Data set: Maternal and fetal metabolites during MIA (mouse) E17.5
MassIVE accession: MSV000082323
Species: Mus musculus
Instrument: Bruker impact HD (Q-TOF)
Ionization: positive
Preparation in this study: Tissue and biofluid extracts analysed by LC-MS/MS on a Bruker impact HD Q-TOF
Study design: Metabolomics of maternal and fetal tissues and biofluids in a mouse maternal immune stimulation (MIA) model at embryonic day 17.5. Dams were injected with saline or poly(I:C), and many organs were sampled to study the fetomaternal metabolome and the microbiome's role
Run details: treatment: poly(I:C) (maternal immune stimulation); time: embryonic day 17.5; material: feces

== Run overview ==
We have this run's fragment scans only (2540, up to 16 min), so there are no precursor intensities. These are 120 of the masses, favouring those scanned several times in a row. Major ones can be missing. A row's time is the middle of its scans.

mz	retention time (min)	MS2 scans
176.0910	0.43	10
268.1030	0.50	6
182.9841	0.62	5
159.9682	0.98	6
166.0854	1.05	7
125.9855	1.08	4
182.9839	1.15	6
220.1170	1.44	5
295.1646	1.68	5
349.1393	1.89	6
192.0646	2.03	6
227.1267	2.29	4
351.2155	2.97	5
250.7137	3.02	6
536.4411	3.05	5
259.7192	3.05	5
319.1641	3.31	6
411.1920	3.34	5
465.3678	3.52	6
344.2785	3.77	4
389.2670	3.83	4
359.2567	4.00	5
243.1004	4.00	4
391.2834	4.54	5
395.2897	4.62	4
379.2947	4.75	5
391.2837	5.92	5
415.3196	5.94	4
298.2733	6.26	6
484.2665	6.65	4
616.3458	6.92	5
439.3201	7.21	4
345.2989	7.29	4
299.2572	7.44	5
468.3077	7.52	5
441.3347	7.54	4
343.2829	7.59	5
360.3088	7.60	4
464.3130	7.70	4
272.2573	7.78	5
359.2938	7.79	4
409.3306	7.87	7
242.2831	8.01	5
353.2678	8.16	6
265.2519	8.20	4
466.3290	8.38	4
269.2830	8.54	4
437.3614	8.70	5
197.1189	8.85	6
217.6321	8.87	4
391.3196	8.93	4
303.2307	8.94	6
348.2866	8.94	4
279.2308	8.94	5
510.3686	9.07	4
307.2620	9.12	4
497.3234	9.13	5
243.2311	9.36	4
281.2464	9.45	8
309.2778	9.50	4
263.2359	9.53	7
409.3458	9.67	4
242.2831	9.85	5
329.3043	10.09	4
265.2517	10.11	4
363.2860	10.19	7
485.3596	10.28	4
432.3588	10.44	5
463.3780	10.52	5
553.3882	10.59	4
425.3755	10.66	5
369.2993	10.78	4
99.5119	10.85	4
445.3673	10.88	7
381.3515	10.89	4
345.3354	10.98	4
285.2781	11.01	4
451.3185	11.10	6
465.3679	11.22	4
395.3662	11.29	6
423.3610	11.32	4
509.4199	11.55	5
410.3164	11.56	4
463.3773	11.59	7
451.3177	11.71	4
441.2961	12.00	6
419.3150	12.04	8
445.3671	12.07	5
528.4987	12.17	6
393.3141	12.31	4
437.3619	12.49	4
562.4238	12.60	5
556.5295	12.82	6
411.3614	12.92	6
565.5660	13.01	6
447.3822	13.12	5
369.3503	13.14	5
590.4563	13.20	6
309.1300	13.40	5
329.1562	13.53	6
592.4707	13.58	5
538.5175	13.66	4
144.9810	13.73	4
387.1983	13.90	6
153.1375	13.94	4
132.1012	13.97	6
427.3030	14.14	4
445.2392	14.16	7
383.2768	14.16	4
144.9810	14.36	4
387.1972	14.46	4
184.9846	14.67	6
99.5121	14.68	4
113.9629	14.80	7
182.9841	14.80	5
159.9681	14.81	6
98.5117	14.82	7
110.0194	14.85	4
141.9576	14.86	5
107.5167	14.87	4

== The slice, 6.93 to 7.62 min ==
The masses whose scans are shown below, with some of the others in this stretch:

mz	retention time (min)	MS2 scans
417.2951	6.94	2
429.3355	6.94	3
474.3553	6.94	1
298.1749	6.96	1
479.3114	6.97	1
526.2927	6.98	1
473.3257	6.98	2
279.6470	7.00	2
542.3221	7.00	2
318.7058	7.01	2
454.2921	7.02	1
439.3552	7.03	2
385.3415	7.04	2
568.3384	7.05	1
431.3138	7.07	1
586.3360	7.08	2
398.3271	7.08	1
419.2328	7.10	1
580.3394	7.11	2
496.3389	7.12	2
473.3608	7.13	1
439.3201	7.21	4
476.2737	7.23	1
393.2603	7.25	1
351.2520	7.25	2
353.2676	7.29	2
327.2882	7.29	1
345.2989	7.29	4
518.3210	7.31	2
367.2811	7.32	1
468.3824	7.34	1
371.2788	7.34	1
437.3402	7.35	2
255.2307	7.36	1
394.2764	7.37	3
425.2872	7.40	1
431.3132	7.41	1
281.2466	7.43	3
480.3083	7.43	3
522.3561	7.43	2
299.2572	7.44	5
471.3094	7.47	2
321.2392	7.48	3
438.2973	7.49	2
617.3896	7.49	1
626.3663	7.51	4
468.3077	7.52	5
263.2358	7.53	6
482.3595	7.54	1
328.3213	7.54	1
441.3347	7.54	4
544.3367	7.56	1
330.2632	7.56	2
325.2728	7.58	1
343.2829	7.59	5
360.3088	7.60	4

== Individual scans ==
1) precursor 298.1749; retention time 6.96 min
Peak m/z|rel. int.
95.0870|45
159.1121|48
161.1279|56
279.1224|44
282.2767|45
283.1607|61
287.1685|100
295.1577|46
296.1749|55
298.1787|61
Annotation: Unknown.

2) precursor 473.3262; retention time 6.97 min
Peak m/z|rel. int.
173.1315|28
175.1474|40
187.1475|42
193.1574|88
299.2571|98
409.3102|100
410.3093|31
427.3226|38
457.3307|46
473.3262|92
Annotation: Likely formula C29H44O5 ([M+H]+, ion C29H45O5+).

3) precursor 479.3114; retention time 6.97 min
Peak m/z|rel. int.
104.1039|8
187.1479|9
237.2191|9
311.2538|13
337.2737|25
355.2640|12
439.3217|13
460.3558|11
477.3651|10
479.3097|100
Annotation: Ion formula probably C29H44NaO4+. This ion alone may not settle the call.

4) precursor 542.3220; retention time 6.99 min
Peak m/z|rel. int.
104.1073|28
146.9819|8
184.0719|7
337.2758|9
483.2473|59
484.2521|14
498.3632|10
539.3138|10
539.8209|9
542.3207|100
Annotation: Likely formula C26H50NO7P ([M+Na]+, ion C26H50NNaO7P+). Likely class: Glycerophospholipids.

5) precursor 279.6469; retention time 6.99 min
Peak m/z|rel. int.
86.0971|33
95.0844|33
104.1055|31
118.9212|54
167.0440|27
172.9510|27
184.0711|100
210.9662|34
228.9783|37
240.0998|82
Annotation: No annotation.

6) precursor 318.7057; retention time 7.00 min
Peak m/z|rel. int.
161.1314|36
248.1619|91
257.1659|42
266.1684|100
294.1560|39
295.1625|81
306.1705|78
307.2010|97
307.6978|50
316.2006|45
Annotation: Unassigned.

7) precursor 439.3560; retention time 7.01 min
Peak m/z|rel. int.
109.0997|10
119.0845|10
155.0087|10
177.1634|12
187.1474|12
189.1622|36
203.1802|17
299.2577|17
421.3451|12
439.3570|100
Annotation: The ion is C30H47O2+.

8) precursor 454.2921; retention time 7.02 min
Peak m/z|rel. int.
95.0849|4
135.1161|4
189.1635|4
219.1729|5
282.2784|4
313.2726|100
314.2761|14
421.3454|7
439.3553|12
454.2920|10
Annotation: Level 3: LPE 16:0 | C21H44NO7P | [M+H]+.

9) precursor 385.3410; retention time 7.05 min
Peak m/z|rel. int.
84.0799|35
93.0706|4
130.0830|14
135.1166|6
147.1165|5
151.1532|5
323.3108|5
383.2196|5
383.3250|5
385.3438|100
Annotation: Small ions: 147.1165 C11H15+, 135.1166 C10H15+, 84.0799 C5H10N+. Often a marker: 84.0799 (lysine or pipecolate immonium); isomers are possible.

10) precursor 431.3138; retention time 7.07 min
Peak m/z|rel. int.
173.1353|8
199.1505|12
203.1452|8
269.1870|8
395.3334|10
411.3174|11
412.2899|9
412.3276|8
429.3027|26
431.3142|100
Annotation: Ion formula probably C27H43O4+.

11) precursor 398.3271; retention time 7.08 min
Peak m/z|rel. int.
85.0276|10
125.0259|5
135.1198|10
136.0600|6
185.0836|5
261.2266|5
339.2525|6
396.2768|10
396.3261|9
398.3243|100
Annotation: The ion is C23H44NO4+. A better scan would help confirm this.

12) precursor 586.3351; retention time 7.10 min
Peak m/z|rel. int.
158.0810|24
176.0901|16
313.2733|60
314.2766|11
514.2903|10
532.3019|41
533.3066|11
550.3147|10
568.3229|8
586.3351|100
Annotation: Likely formula C26H52NO11P ([M+H]+, ion C26H53NO11P+).

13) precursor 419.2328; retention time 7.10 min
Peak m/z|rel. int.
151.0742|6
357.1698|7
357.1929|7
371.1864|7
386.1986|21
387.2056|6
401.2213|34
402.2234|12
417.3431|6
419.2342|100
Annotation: Losses from the precursor: H2O to 401.2213, CH4O to 387.2056.

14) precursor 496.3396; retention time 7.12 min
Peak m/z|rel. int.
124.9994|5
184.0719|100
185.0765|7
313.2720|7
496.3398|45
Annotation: lysophosphatidylcholine; LPC 16:0; C24H50NO7P; [M+H]+.

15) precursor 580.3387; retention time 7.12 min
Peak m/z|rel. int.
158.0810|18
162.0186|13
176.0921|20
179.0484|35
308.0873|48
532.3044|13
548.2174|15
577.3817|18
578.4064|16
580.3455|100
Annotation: Small ions: 158.0810 C7H12NO3+.

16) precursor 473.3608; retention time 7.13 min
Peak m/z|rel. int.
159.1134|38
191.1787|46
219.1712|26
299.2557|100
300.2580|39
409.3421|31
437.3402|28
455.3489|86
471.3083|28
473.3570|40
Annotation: The ion is C30H49O4+.

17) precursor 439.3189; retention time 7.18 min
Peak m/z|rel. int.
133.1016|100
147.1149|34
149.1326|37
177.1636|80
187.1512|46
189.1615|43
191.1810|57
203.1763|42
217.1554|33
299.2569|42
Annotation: The ion is C29H43O3+. A better scan would help confirm this.

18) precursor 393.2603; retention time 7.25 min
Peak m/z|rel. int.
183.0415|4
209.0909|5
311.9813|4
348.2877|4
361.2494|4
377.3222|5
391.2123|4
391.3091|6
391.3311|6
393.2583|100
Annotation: Ion formula probably C21H38NaO5+. This ion alone may not settle the call.

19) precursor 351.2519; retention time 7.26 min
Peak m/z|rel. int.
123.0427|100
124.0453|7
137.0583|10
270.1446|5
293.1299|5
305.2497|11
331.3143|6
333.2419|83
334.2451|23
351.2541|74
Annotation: Formula candidates: C21H35O4+ 0.97. If right, neutral C21H34O4, [M+H]+. Losses from the precursor: H2O to 333.2419.

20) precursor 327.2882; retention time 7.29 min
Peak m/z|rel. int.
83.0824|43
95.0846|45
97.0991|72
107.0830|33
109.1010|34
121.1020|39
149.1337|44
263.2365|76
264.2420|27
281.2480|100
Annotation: The ion is C20H39O3+. This ion alone may not settle the call.

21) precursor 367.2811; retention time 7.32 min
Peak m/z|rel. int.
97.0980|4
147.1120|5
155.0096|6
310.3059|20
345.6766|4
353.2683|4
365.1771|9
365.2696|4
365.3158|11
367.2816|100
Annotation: The ion is C20H40NaO4+. This ion alone may not settle the call.

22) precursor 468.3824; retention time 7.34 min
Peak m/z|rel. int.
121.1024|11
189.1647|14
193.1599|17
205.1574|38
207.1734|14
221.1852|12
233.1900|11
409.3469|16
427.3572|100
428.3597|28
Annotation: Formula candidates: C31H50NO2+ 0.76. If right, neutral C31H49NO2, [M+H]+.

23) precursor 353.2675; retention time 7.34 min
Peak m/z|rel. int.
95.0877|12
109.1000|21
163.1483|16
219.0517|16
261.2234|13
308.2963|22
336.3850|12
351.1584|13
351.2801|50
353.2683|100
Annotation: Ion formula probably C21H37O4+.

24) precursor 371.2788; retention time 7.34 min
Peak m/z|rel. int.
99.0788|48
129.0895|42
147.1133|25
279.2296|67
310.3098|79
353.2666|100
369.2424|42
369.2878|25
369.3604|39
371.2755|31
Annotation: Ion formula probably C21H39O5+. Much of the strong signal is not assigned to this ion.

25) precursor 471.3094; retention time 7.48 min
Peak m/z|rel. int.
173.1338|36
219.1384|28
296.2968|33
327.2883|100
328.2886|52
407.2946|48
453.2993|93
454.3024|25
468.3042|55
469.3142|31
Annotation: Likely formula C29H42O5 ([M+H]+, ion C29H43O5+).

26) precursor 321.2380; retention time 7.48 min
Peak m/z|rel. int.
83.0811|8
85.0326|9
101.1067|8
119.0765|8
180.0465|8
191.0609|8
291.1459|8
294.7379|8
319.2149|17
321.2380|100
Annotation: The ion is C18H34NaO3+. This ion alone may not settle the call.

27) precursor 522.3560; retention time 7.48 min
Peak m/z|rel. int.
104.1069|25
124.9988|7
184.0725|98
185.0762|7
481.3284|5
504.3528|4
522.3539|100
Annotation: [M+H]+ of LPC 18:1, C26H52NO7P (rule-based lipid annotation).

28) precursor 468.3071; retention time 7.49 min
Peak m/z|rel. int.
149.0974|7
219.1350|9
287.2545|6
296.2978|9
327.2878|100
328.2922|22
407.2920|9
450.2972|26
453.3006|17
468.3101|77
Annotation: Fragments are those of a lysophosphatidylethanolamine. Mass fits LPE 17:0, C22H46NO7P, as [M+H]+.

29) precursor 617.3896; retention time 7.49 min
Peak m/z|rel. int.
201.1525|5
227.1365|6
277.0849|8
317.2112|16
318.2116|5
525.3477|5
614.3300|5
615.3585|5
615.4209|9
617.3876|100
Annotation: Unknown.

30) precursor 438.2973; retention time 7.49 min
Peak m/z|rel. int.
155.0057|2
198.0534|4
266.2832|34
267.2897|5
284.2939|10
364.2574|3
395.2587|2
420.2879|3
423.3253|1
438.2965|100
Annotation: [M+H]+ of C21H44NO6P. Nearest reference: LPE O-16:1; the fit is partial.

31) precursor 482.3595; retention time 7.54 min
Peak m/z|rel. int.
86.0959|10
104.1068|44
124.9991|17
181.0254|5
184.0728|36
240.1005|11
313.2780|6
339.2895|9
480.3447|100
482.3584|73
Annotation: The ion is C24H53NO6P+.

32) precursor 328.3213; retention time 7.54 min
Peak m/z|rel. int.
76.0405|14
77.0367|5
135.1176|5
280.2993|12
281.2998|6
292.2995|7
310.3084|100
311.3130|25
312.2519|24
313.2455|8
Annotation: Ion formula probably C20H42NO2+. This spectrum alone may not be enough to confirm it.

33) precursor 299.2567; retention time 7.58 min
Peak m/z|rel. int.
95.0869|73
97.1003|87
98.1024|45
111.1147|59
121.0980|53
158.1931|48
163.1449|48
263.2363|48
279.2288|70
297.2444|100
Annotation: Ion formula probably C18H35O3+.

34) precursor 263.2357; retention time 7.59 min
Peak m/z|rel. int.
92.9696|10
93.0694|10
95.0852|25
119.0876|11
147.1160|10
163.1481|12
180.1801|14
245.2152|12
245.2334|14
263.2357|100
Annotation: Ion formula probably C18H31O+.

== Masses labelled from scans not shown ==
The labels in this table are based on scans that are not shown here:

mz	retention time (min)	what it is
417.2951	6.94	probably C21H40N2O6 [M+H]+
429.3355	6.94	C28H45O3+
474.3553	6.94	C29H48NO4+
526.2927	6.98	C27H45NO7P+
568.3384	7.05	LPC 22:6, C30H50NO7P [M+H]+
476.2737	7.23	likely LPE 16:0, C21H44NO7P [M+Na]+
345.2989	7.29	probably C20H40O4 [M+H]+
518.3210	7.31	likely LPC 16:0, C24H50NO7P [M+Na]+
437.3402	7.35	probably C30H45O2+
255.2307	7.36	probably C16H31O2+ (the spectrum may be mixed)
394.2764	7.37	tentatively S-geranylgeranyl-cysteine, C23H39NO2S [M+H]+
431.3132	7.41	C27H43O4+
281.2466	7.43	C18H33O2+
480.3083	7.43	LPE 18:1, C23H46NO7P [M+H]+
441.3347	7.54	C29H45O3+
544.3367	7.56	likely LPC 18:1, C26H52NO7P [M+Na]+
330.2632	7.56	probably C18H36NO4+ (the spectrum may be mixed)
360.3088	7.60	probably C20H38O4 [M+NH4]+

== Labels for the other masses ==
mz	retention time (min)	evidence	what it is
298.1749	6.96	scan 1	not assigned
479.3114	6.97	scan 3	tentatively C29H44NaO4+
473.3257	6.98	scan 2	probably C29H44O5 [M+H]+
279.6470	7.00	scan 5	not assigned
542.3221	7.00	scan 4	probably C26H50NO7P [M+Na]+
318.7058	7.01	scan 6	not assigned
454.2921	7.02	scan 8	LPE 16:0, C21H44NO7P [M+H]+
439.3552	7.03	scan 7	probably C30H47O2+
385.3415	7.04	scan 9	not assigned
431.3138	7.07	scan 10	tentatively C27H43O4+
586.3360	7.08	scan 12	probably C26H52NO11P [M+H]+
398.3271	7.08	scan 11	probably C23H44NO4+
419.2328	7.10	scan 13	not assigned
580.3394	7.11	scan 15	not assigned
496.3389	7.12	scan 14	LPC 16:0, C24H50NO7P [M+H]+
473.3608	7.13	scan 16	probably C30H49O4+
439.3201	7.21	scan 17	probably C29H43O3+
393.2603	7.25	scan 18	tentatively C21H38NaO5+
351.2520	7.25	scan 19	not assigned
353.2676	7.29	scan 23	tentatively C21H37O4+
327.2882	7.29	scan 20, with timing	probably [M+H-H2O]+ of the molecule that gives 345.2989 (C20H40O4)
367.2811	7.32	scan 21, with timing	probably [M+Na]+ of the molecule that gives 345.2989 (C20H40O4)
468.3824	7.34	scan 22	not assigned
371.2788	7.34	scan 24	tentatively C21H39O5+ (the spectrum may be mixed)
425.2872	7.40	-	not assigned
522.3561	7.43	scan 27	LPC 18:1, C26H52NO7P [M+H]+
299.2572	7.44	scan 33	tentatively C18H35O3+
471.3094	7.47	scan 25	probably C29H42O5 [M+H]+
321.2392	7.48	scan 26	probably C18H34NaO3+
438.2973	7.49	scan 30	tentatively LPE O-16:1 or an isomer, C21H44NO6P [M+H]+
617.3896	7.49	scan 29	not assigned
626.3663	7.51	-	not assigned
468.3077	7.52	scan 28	LPE 17:0, C22H46NO7P [M+H]+
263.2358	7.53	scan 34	tentatively C18H31O+
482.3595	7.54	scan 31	probably C24H53NO6P+
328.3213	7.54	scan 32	tentatively C20H42NO2+
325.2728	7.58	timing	probably [M+H-H2O]+ of the molecule that gives 360.3088 (C20H38O4)
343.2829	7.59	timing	probably [M+H]+ of the molecule that gives 360.3088 (C20H38O4)

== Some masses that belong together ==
- At 7.29 min, 3 masses probably come from one molecule, C20H40O4: 345.2989 [M+H]+, 367.2811 [M+Na]+ and 327.2882 [M+H-H2O]+.
- At 7.60 min, 3 masses probably come from one molecule, C20H38O4: 360.3088 [M+NH4]+, 343.2829 [M+H]+ and 325.2728 [M+H-H2O]+.